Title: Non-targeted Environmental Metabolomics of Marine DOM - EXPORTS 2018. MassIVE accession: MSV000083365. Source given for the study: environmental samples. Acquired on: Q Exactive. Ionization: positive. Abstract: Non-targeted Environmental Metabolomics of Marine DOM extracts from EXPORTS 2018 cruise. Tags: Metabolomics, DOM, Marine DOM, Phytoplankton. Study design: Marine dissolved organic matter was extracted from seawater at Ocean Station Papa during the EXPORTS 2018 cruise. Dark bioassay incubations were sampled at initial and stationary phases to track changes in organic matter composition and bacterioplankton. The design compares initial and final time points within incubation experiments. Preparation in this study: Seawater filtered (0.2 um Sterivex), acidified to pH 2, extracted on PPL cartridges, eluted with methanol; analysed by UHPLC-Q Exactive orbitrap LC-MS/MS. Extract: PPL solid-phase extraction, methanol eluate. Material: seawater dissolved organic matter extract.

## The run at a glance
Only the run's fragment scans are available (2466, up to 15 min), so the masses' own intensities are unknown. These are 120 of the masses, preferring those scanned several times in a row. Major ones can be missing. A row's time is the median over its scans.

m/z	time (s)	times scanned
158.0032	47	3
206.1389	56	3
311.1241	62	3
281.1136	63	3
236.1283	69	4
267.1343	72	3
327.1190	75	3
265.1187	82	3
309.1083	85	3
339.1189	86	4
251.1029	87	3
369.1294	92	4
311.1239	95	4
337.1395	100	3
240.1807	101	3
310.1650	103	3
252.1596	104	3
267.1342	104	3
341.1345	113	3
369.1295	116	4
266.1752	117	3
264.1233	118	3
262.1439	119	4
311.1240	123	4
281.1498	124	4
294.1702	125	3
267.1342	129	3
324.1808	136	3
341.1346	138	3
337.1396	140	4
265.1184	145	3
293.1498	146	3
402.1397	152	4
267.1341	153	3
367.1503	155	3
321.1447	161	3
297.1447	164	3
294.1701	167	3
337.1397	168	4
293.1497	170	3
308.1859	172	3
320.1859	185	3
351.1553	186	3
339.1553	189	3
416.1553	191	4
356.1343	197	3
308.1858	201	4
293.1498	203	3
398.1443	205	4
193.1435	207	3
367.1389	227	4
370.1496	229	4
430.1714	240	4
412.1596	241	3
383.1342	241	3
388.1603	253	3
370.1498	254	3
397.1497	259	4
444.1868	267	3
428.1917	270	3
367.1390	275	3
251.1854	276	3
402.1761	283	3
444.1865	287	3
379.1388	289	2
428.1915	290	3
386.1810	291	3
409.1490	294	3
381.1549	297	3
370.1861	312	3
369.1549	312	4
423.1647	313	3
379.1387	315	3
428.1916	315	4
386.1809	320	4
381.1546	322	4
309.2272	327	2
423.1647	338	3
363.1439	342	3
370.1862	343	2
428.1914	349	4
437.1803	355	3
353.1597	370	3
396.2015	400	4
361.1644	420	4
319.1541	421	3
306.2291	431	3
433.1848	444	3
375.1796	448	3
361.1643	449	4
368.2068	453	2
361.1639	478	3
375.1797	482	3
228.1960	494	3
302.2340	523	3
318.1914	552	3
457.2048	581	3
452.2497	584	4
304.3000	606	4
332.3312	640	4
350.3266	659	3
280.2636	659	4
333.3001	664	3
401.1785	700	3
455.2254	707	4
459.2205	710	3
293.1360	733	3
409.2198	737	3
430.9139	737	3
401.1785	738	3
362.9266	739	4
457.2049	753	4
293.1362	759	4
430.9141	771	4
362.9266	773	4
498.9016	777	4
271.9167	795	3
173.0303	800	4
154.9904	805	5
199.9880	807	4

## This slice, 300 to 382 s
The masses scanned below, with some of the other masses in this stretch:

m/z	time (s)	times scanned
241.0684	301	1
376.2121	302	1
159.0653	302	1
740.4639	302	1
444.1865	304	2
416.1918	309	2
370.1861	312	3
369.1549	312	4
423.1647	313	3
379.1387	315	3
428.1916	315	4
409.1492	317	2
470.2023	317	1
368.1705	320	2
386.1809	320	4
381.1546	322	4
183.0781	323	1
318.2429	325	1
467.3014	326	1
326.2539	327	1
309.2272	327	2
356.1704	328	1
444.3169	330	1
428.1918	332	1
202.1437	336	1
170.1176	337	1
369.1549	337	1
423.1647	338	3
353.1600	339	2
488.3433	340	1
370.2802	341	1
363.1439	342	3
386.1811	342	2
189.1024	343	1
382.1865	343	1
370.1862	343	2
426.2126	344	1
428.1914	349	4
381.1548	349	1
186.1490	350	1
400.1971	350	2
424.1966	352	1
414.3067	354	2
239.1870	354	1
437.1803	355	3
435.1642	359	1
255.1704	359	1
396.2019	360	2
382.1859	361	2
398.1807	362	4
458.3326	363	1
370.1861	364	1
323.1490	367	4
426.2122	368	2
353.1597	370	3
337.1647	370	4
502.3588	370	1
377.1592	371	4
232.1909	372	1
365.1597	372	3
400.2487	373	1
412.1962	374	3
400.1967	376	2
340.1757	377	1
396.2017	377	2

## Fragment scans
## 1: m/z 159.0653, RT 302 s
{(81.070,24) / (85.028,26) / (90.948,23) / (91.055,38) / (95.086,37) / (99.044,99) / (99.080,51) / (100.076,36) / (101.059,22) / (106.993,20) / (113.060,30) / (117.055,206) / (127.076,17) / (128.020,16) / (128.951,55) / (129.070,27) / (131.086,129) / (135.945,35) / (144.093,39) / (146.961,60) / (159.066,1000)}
The ion is C7H11O4+. May be an in-source fragment.

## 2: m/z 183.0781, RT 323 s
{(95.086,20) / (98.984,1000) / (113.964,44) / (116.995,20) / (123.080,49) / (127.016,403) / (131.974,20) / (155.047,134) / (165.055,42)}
[M+H]+ of C6H15O4P: Triethyl phosphate, CCOP(=O)(OCC)OCC. (p = 0.98).
Structure candidates for C6H15O4P [M+H]+, most likely first:
- Triethyl phosphate, CCOP(=O)(OCC)OCC, p=0.98
- not listed, p=0.02
Peak formulas, by exact mass:
- 98.984: H4O4P+ (C6H12 lost)
- 127.016: C2H8O4P+ (C4H8 lost)
- 155.047: C4H12O4P+ (C2H4 lost)

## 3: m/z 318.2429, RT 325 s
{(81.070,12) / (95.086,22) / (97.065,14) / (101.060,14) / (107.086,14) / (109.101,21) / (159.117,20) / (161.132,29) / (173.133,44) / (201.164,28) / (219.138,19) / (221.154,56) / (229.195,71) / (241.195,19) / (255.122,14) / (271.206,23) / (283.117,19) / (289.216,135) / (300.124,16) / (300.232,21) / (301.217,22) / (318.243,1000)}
Likely formula C20H31NO2 ([M+H]+, ion C20H32NO2+). (p = 0.80).
Peak formulas, by exact mass:
- 81.070: C6H9+
- 95.086: C7H11+
- 97.065: C6H9O+
- 101.060: C5H9O2+
- 107.086: C8H11+
- 109.101: C8H13+
- 159.117: C12H15+
- 161.132: C12H17+
- 173.133: C13H17+
- 201.164: C15H21+
- 219.138: C14H19O2+ (C6H13N lost)
- 221.154: C14H21O2+ (C6H11N lost)
- 229.195: C17H25+ (C3H7NO2 lost)
- 241.195: C18H25+ (C2H7NO2 lost)
- 271.206: C19H27O+ (CH5NO lost)
- 289.216: C19H29O2+ (CH3N lost)
- 300.232: C20H30NO+ (H2O lost)
- 301.217: C20H29O2+ (NH3 lost)
- 318.243: C20H32NO2+ precursor

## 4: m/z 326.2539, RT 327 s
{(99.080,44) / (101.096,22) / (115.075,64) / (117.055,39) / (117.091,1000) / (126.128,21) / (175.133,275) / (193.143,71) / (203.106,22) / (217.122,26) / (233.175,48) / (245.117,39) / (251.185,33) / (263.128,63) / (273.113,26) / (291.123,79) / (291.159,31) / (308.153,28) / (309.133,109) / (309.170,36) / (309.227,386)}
Likely formula C15H32O6 ([M+NH4]+, ion C15H36NO6+). (p = 1.00).
Peak formulas, by exact mass:
- 99.080: C6H11O+
- 115.075: C6H11O2+
- 117.091: C6H13O2+
- 175.133: C9H19O3+
- 193.143: C9H21O4+
- 233.175: C12H25O4+
- 309.227: C15H33O6+ (NH3 lost)

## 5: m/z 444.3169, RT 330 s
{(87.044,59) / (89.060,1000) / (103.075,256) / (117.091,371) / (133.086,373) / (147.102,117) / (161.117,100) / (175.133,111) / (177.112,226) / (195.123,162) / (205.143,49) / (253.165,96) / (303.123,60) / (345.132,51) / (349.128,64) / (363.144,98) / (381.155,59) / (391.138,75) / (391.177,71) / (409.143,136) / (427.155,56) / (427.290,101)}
Likely formula C20H42O9 ([M+NH4]+, ion C20H46NO9+). (p = 0.98).
Peak formulas, by exact mass:
- 87.044: C4H7O2+
- 89.060: C4H9O2+
- 103.075: C5H11O2+
- 117.091: C6H13O2+
- 133.086: C6H13O3+
- 147.102: C7H15O3+
- 161.117: C8H17O3+
- 175.133: C9H19O3+
- 177.112: C8H17O4+
- 195.123: C8H19O5+
- 205.143: C10H21O4+
- 253.165: C11H25O6+
- 427.290: C20H43O9+ (NH3 lost)

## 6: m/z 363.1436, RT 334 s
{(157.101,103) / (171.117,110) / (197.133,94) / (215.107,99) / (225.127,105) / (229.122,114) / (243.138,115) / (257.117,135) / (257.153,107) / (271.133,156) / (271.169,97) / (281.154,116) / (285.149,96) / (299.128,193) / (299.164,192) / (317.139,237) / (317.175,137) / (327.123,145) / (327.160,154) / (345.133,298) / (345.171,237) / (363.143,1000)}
Likely formula C19H22O7 ([M+H]+, ion C19H23O7+). (p = 0.91).
Peak formulas, by exact mass:
- 157.101: C12H13+
- 171.117: C13H15+
- 197.133: C15H17+
- 215.107: C14H15O2+
- 225.127: C16H17O+
- 229.122: C15H17O2+
- 243.138: C16H19O2+
- 257.117: C16H17O3+
- 257.153: C17H21O2+
- 271.133: C17H19O3+ (C2H4O4 lost)
- 285.149: C18H21O3+ (CH2O4 lost)
- 299.128: C18H19O4+ (CH2O2 + H2O lost)
- 317.139: C18H21O5+ (CH2O2 lost)
- 327.123: C19H19O5+ (2 H2O lost)
- 345.133: C19H21O6+ (H2O lost)
- 363.143: C19H23O7+ precursor

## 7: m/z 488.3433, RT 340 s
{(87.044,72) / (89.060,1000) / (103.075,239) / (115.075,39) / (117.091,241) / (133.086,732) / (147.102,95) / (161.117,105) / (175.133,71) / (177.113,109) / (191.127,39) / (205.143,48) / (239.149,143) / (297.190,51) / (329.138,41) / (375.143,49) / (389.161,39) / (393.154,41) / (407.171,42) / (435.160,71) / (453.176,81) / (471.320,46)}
Likely formula C22H46O10 ([M+NH4]+, ion C22H50NO10+). (p = 0.96).
Structure candidates for C22H46O10 [M+NH4]+, most likely first:
- CC(CO)OCC(C)OCC(C)OCC(C)OCCOCCOCCOCCOCCO (in silico), p=0.16
- CC(O)COC(C)COC(C)COC(C)COCCOCCOCCOCCOCCO (in silico), p=0.03
- not listed, p=0.81
Peak formulas, by exact mass:
- 87.044: C4H7O2+
- 89.060: C4H9O2+
- 103.075: C5H11O2+
- 117.091: C6H13O2+
- 133.086: C6H13O3+
- 147.102: C7H15O3+
- 161.117: C8H17O3+
- 175.133: C9H19O3+
- 177.113: C8H17O4+
- 205.143: C10H21O4+
- 239.149: C10H23O6+

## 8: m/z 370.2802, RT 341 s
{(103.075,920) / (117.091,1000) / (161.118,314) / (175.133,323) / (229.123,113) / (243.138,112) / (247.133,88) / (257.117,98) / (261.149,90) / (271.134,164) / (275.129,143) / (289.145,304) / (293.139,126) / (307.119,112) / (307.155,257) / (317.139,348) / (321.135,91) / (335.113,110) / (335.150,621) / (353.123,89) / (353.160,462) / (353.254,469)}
Likely formula C17H36O7 ([M+NH4]+, ion C17H40NO7+). (p = 0.93).
Peak formulas, by exact mass:
- 103.075: C5H11O2+
- 117.091: C6H13O2+
- 161.118: C8H17O3+
- 175.133: C9H19O3+
- 353.254: C17H37O7+ (NH3 lost)

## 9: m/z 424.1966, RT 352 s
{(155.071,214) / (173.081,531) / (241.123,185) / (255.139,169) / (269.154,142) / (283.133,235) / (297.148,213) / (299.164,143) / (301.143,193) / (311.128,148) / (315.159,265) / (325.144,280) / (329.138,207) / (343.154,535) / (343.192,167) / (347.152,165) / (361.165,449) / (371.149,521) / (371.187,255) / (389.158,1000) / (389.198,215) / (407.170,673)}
Likely formula C21H26O8 ([M+NH4]+, ion C21H30NO8+). (p = 0.93).
Peak formulas, by exact mass:
- 155.071: C8H11O3+
- 173.081: C8H13O4+
- 241.123: C16H17O2+
- 269.154: C18H21O2+
- 283.133: C18H19O3+
- 297.148: C19H21O3+
- 299.164: C19H23O3+
- 301.143: C18H21O4+
- 311.128: C19H19O4+
- 315.159: C19H23O4+
- 325.144: C20H21O4+
- 329.138: C19H21O5+
- 343.154: C20H23O5+
- 361.165: C20H25O6+ (CH5NO2 lost)
- 371.149: C21H23O6+ (2 H2O + NH3 lost)
- 407.170: C21H27O8+ (NH3 lost)

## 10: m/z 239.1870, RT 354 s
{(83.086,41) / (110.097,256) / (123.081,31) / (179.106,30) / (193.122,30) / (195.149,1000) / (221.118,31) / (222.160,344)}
Tentative composition C12H23N4O+. (p = 0.84).
Peak formulas, by exact mass:
- 83.086: C6H11+
- 110.097: C7H12N+
- 195.149: C11H19N2O+ (CH4N2 lost)
- 222.160: C12H20N3O+ (NH3 lost)

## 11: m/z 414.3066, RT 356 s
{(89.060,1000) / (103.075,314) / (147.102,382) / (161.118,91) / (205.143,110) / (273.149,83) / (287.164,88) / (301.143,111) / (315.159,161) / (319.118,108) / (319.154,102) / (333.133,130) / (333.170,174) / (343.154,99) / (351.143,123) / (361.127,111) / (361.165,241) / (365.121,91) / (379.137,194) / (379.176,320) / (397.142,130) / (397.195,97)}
Likely formula C19H40O8 ([M+NH4]+, ion C19H44NO8+).

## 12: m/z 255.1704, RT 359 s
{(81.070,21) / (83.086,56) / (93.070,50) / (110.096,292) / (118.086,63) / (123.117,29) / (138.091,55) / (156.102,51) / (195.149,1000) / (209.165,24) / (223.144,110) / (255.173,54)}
Likely formula C13H22N2O3 ([M+H]+, ion C13H23N2O3+). (p = 0.96). Likely class: Carboxylic acids and derivatives.
Peak formulas, by exact mass:
- 83.086: C6H11+
- 93.070: C7H9+
- 110.096: C7H12N+
- 118.086: C5H12NO2+
- 138.091: C8H12NO+
- 156.102: C8H14NO2+ (C5H9NO lost)
- 195.149: C11H19N2O+ (C2H4O2 lost)
- 223.144: C12H19N2O2+ (CH4O lost)
- 255.173: C13H23N2O3+ precursor

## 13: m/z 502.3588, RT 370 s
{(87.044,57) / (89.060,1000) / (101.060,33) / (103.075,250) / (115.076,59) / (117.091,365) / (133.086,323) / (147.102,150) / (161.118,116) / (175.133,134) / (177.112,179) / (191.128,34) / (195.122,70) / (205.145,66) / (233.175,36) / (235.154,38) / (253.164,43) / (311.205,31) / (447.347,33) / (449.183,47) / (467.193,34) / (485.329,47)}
Likely formula C23H48O10 ([M+NH4]+, ion C23H52NO10+). (p = 0.84).
Structure candidates for C23H48O10 [M+NH4]+, most likely first:
- CC(CO)OCC(C)OCC(C)OCC(C)OCC(C)OCCOCCOCCOCCO (in silico), p=0.09
- CC(O)COC(C)COC(C)COC(C)COC(C)COCCOCCOCCOCCO (in silico), p=0.08
- not listed, p=0.83
Peak formulas, by exact mass:
- 87.044: C4H7O2+
- 89.060: C4H9O2+
- 103.075: C5H11O2+
- 115.076: C6H11O2+
- 117.091: C6H13O2+
- 133.086: C6H13O3+
- 147.102: C7H15O3+
- 161.118: C8H17O3+
- 175.133: C9H19O3+
- 177.112: C8H17O4+
- 195.122: C8H19O5+
- 205.145: C10H21O4+
- 253.164: C11H25O6+

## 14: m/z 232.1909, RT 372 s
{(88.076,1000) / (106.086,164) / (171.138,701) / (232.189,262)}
The ion is C12H26NO3+. (p = 1.00).
Peak formulas, by exact mass:
- 88.076: C4H10NO+
- 106.086: C4H12NO2+
- 171.138: C10H19O2+ (C2H7NO lost)
- 232.189: C12H26NO3+ precursor

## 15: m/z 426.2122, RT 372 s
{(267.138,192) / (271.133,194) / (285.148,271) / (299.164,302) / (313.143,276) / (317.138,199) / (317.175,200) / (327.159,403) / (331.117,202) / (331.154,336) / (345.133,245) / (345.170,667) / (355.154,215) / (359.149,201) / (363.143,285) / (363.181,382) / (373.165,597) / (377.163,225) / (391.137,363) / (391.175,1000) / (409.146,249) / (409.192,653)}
Likely formula C21H28O8 ([M+NH4]+, ion C21H32NO8+). (p = 0.97).
Peak formulas, by exact mass:
- 267.138: C18H19O2+
- 285.148: C18H21O3+
- 299.164: C19H23O3+
- 313.143: C19H21O4+
- 317.138: C18H21O5+
- 317.175: C19H25O4+
- 327.159: C20H23O4+
- 331.117: C18H19O6+
- 331.154: C19H23O5+
- 345.133: C19H21O6+
- 345.170: C20H25O5+
- 355.154: C21H23O5+
- 359.149: C20H23O6+
- 363.181: C20H27O6+ (CH5NO2 lost)
- 373.165: C21H25O6+ (2 H2O + NH3 lost)
- 391.175: C21H27O7+ (H2O + NH3 lost)

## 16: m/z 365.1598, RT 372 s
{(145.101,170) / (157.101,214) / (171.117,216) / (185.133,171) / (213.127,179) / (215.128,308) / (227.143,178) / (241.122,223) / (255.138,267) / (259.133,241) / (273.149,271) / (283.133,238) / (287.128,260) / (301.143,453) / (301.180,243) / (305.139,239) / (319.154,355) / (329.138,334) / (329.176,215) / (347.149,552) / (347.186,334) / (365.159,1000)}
The ion is C19H25O7+. (p = 1.00).
Peak formulas, by exact mass:
- 145.101: C11H13+
- 157.101: C12H13+
- 171.117: C13H15+
- 185.133: C14H17+
- 213.127: C15H17O+
- 215.128: C11H19O4+
- 227.143: C16H19O+
- 241.122: C16H17O2+
- 255.138: C17H19O2+
- 259.133: C16H19O3+
- 273.149: C17H21O3+ (C2H4O4 lost)
- 283.133: C18H19O3+
- 287.128: C17H19O4+ (C2H6O3 lost)
- 301.143: C18H21O4+ (CH2O2 + H2O lost)
- 305.139: C17H21O5+ (C2H4O2 lost)
- 319.154: C18H23O5+ (CH2O2 lost)
- 329.138: C19H21O5+ (2 H2O lost)
- 347.149: C19H23O6+ (H2O lost)
- 365.159: C19H25O7+ precursor

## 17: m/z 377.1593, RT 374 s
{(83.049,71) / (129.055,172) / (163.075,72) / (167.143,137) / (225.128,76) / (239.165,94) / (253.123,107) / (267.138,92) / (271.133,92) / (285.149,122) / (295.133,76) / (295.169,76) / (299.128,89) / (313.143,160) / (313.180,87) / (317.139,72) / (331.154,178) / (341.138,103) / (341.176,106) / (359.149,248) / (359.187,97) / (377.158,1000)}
The ion is C20H25O7+. (p = 1.00).
Peak formulas, by exact mass:
- 83.049: C5H7O+
- 129.055: C6H9O3+
- 163.075: C10H11O2+
- 167.143: C11H19O+
- 225.128: C16H17O+
- 253.123: C17H17O2+
- 267.138: C18H19O2+
- 271.133: C17H19O3+
- 285.149: C18H21O3+ (C2H4O4 lost)
- 295.133: C19H19O3+
- 299.128: C18H19O4+ (C2H6O3 lost)
- 313.143: C19H21O4+ (CH2O2 + H2O lost)
- 317.139: C18H21O5+ (C2H4O2 lost)
- 331.154: C19H23O5+ (CH2O2 lost)
- 341.138: C20H21O5+ (2 H2O lost)
- 359.149: C20H23O6+ (H2O lost)
- 377.158: C20H25O7+ precursor

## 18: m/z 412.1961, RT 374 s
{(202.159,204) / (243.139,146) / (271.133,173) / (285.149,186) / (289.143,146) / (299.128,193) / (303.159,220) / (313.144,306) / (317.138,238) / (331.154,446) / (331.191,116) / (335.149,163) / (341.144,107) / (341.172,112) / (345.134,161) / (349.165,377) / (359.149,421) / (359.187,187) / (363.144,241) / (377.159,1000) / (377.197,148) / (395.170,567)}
The ion is C20H30NO8+. (p = 1.00).
Peak formulas, by exact mass:
- 202.159: C14H20N+
- 243.139: C16H19O2+
- 271.133: C17H19O3+
- 285.149: C18H21O3+
- 289.143: C17H21O4+
- 299.128: C18H19O4+
- 303.159: C18H23O4+
- 313.144: C19H21O4+
- 317.138: C18H21O5+
- 331.154: C19H23O5+
- 335.149: C18H23O6+ (C2H7NO2 lost)
- 345.134: C19H21O6+
- 349.165: C19H25O6+ (CH5NO2 lost)
- 359.149: C20H23O6+ (2 H2O + NH3 lost)
- 363.144: C19H23O7+
- 377.159: C20H25O7+ (H2O + NH3 lost)
- 395.170: C20H27O8+ (NH3 lost)

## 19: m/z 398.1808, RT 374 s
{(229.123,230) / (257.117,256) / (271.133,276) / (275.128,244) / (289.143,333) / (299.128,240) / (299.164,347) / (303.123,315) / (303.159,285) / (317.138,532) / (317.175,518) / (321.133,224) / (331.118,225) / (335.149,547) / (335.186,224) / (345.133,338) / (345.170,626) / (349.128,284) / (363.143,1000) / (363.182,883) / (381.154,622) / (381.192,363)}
Likely formula C19H24O8 ([M+NH4]+, ion C19H28NO8+). (p = 0.97).
Peak formulas, by exact mass:
- 229.123: C15H17O2+
- 257.117: C16H17O3+
- 271.133: C17H19O3+
- 275.128: C16H19O4+
- 289.143: C17H21O4+
- 299.128: C18H19O4+
- 303.123: C17H19O5+
- 303.159: C18H23O4+ (CH5NO4 lost)
- 317.138: C18H21O5+
- 321.133: C17H21O6+ (C2H7NO2 lost)
- 331.118: C18H19O6+
- 335.149: C18H23O6+ (CH5NO2 lost)
- 345.133: C19H21O6+ (2 H2O + NH3 lost)
- 349.128: C18H21O7+
- 363.143: C19H23O7+ (H2O + NH3 lost)
- 381.154: C19H25O8+ (NH3 lost)

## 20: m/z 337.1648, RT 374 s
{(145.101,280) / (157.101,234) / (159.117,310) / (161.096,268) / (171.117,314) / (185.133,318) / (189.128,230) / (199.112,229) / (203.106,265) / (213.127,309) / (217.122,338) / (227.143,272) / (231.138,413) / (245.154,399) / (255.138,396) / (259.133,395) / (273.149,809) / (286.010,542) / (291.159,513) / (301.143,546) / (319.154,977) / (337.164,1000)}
The ion is C18H25O6+. (p = 1.00).
Peak formulas, by exact mass:
- 145.101: C11H13+
- 157.101: C12H13+
- 159.117: C12H15+
- 161.096: C11H13O+
- 171.117: C13H15+
- 185.133: C14H17+
- 189.128: C13H17O+
- 199.112: C14H15O+
- 203.106: C13H15O2+
- 213.127: C15H17O+
- 217.122: C14H17O2+
- 227.143: C16H19O+
- 231.138: C15H19O2+
- 245.154: C16H21O2+ (C2H4O4 lost)
- 255.138: C17H19O2+
- 259.133: C16H19O3+ (C2H6O3 lost)
- 273.149: C17H21O3+ (CH2O2 + H2O lost)
- 291.159: C17H23O4+ (CH2O2 lost)
- 301.143: C18H21O4+ (2 H2O lost)
- 319.154: C18H23O5+ (H2O lost)
- 337.164: C18H25O6+ precursor

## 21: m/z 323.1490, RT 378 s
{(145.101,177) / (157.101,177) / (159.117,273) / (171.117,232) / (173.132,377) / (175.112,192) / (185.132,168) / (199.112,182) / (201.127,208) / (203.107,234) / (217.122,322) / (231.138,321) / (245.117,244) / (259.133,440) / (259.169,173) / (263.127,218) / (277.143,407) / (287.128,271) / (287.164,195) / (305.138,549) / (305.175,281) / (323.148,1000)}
The ion is C17H23O6+. (p = 1.00).
Peak formulas, by exact mass:
- 145.101: C11H13+
- 157.101: C12H13+
- 159.117: C12H15+
- 171.117: C13H15+
- 173.132: C13H17+
- 175.112: C12H15O+
- 185.132: C14H17+
- 199.112: C14H15O+
- 201.127: C14H17O+
- 203.107: C13H15O2+
- 217.122: C14H17O2+
- 231.138: C15H19O2+ (C2H4O4 lost)
- 245.117: C15H17O3+ (C2H6O3 lost)
- 259.133: C16H19O3+ (CH2O2 + H2O lost)
- 263.127: C15H19O4+ (C2H4O2 lost)
- 277.143: C16H21O4+ (CH2O2 lost)
- 287.128: C17H19O4+ (2 H2O lost)
- 305.138: C17H21O5+ (H2O lost)
- 323.148: C17H23O6+ precursor

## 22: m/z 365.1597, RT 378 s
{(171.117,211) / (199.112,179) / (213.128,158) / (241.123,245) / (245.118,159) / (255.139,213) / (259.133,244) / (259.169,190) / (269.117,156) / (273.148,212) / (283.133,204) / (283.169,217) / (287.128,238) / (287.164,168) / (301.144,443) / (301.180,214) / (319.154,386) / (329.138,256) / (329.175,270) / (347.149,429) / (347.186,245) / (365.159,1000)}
The ion is C19H25O7+. (p = 1.00).
Peak formulas, by exact mass:
- 171.117: C13H15+
- 199.112: C14H15O+
- 213.128: C15H17O+
- 241.123: C16H17O2+
- 245.118: C15H17O3+
- 255.139: C17H19O2+
- 259.133: C16H19O3+
- 259.169: C17H23O2+
- 269.117: C17H17O3+
- 273.148: C17H21O3+ (C2H4O4 lost)
- 283.133: C18H19O3+
- 287.128: C17H19O4+ (C2H6O3 lost)
- 287.164: C18H23O3+ (CH2O4 lost)
- 301.144: C18H21O4+ (CH2O2 + H2O lost)
- 319.154: C18H23O5+ (CH2O2 lost)
- 329.138: C19H21O5+ (2 H2O lost)
- 347.149: C19H23O6+ (H2O lost)
- 365.159: C19H25O7+ precursor

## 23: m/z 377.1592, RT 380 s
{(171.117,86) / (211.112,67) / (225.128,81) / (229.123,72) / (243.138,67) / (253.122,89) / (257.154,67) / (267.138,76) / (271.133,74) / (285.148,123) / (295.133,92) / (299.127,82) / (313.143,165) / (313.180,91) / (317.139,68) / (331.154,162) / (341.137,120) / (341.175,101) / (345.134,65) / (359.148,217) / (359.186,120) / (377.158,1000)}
The ion is C20H25O7+. (p = 1.00).
Peak formulas, by exact mass:
- 171.117: C13H15+
- 211.112: C15H15O+
- 225.128: C16H17O+
- 229.123: C15H17O2+
- 243.138: C16H19O2+
- 253.122: C17H17O2+
- 257.154: C17H21O2+
- 267.138: C18H19O2+
- 271.133: C17H19O3+
- 285.148: C18H21O3+ (C2H4O4 lost)
- 295.133: C19H19O3+
- 299.127: C18H19O4+ (C2H6O3 lost)
- 313.143: C19H21O4+ (CH2O2 + H2O lost)
- 317.139: C18H21O5+ (C2H4O2 lost)
- 331.154: C19H23O5+ (CH2O2 lost)
- 345.134: C19H21O6+ (CH4O lost)
- 359.148: C20H23O6+ (H2O lost)
- 377.158: C20H25O7+ precursor

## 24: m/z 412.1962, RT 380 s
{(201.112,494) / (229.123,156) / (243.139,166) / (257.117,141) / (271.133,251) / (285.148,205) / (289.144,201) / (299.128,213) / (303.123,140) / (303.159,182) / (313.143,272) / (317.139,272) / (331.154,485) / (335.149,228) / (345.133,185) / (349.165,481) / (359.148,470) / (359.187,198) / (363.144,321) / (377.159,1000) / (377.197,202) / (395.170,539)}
Likely formula C20H26O8 ([M+NH4]+, ion C20H30NO8+). (p = 0.95).
Peak formulas, by exact mass:
- 201.112: C10H17O4+
- 229.123: C15H17O2+
- 243.139: C16H19O2+
- 271.133: C17H19O3+
- 285.148: C18H21O3+
- 289.144: C17H21O4+
- 299.128: C18H19O4+
- 303.123: C17H19O5+
- 303.159: C18H23O4+
- 313.143: C19H21O4+
- 317.139: C18H21O5+
- 331.154: C19H23O5+
- 335.149: C18H23O6+ (C2H7NO2 lost)
- 345.133: C19H21O6+
- 349.165: C19H25O6+ (CH5NO2 lost)
- 359.148: C20H23O6+ (2 H2O + NH3 lost)
- 363.144: C19H23O7+
- 377.159: C20H25O7+ (H2O + NH3 lost)
- 395.170: C20H27O8+ (NH3 lost)

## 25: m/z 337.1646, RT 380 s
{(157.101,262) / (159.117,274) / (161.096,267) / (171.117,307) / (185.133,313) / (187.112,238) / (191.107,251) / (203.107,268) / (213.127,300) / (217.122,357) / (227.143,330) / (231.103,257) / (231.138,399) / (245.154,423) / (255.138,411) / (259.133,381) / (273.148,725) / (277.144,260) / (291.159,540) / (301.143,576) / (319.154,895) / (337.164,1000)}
The ion is C18H25O6+. (p = 1.00).
Peak formulas, by exact mass:
- 157.101: C12H13+
- 159.117: C12H15+
- 161.096: C11H13O+
- 171.117: C13H15+
- 185.133: C14H17+
- 187.112: C13H15O+
- 191.107: C12H15O2+
- 203.107: C13H15O2+
- 213.127: C15H17O+
- 217.122: C14H17O2+
- 227.143: C16H19O+
- 231.103: C14H15O3+
- 231.138: C15H19O2+
- 245.154: C16H21O2+ (C2H4O4 lost)
- 255.138: C17H19O2+
- 259.133: C16H19O3+ (C2H6O3 lost)
- 273.148: C17H21O3+ (CH2O2 + H2O lost)
- 277.144: C16H21O4+ (C2H4O2 lost)
- 291.159: C17H23O4+ (CH2O2 lost)
- 301.143: C18H21O4+ (2 H2O lost)
- 319.154: C18H23O5+ (H2O lost)
- 337.164: C18H25O6+ precursor

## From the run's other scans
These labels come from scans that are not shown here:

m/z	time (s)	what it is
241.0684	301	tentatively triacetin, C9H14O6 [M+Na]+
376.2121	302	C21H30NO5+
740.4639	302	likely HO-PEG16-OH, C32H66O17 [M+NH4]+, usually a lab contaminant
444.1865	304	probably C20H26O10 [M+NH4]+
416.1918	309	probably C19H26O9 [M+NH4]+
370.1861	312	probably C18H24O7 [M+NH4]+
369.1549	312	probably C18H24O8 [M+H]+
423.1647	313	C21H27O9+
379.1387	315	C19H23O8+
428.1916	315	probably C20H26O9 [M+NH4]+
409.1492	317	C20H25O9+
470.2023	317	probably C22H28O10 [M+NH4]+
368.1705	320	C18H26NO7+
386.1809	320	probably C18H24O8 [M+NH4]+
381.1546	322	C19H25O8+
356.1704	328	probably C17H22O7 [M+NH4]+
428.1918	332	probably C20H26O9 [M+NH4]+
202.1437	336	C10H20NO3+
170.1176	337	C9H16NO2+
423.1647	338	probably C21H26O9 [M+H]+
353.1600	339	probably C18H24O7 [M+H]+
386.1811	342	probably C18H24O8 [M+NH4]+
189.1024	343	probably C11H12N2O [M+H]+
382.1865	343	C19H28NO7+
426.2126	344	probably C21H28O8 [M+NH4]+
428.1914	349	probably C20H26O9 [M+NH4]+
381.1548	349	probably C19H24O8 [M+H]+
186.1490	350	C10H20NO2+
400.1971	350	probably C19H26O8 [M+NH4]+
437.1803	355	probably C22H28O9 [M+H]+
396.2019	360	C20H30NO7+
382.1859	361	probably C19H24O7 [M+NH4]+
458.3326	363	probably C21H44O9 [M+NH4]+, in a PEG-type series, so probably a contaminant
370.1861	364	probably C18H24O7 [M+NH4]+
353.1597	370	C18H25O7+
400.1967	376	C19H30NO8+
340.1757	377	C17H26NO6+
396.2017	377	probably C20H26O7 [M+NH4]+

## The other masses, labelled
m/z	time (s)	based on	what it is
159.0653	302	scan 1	probably C7H11O4+
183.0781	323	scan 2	Triethyl phosphate, C6H15O4P [M+H]+, usually a lab contaminant
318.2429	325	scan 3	probably C20H31NO2 [M+H]+
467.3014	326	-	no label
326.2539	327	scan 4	probably C15H32O6 [M+NH4]+, in a PEG-type series, so probably a contaminant
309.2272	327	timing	probably [M+H]+ of the molecule that gives 326.2539 (C15H32O6), in a PEG-type series, so probably a contaminant
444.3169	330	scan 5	probably C20H42O9 [M+NH4]+
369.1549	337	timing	probably [M+H]+ of the molecule that gives 386.1811 (C18H24O8)
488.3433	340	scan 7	probably C22H46O10 [M+NH4]+
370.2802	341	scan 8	probably C17H36O7 [M+NH4]+, in a PEG-type series, so probably a contaminant
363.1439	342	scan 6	probably C19H22O7 [M+H]+
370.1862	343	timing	probably [M+NH4]+ of the molecule that gives 353.1600 (C18H24O7)
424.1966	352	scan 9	probably C21H26O8 [M+NH4]+
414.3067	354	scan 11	probably C19H40O8 [M+NH4]+, in a PEG-type series, so probably a contaminant
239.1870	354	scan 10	tentatively C12H23N4O+
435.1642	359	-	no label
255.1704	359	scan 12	probably C13H22N2O3 [M+H]+
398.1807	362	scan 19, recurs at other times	probably C19H24O8 [M+NH4]+ (perhaps background, or a peak's tail)
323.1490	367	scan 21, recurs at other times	C17H23O6+ (perhaps background, or a peak's tail)
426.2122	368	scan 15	probably C21H28O8 [M+NH4]+
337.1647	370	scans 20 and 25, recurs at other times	C18H25O6+ (perhaps background, or a peak's tail)
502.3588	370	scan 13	probably C23H48O10 [M+NH4]+, in a PEG-type series, so probably a contaminant
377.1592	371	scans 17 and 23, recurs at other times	C20H25O7+ (perhaps background, or a peak's tail)
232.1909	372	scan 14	C12H26NO3+
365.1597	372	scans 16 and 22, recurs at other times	C19H25O7+ (perhaps background, or a peak's tail)
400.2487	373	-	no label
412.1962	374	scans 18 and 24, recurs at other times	probably C20H26O8 [M+NH4]+ (perhaps background, or a peak's tail)

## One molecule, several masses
- At 327 s, 2 masses probably come from one molecule, C15H32O6, in a PEG-type series, so probably a contaminant: 326.2539 [M+NH4]+ and 309.2272 [M+H]+.
- At 339 s, 2 masses probably come from one molecule, C18H24O7: 353.1600 [M+H]+ and 370.1862 [M+NH4]+.
- At 342 s, 2 masses probably come from one molecule, C18H24O8: 386.1811 [M+NH4]+ and 369.1549 [M+H]+.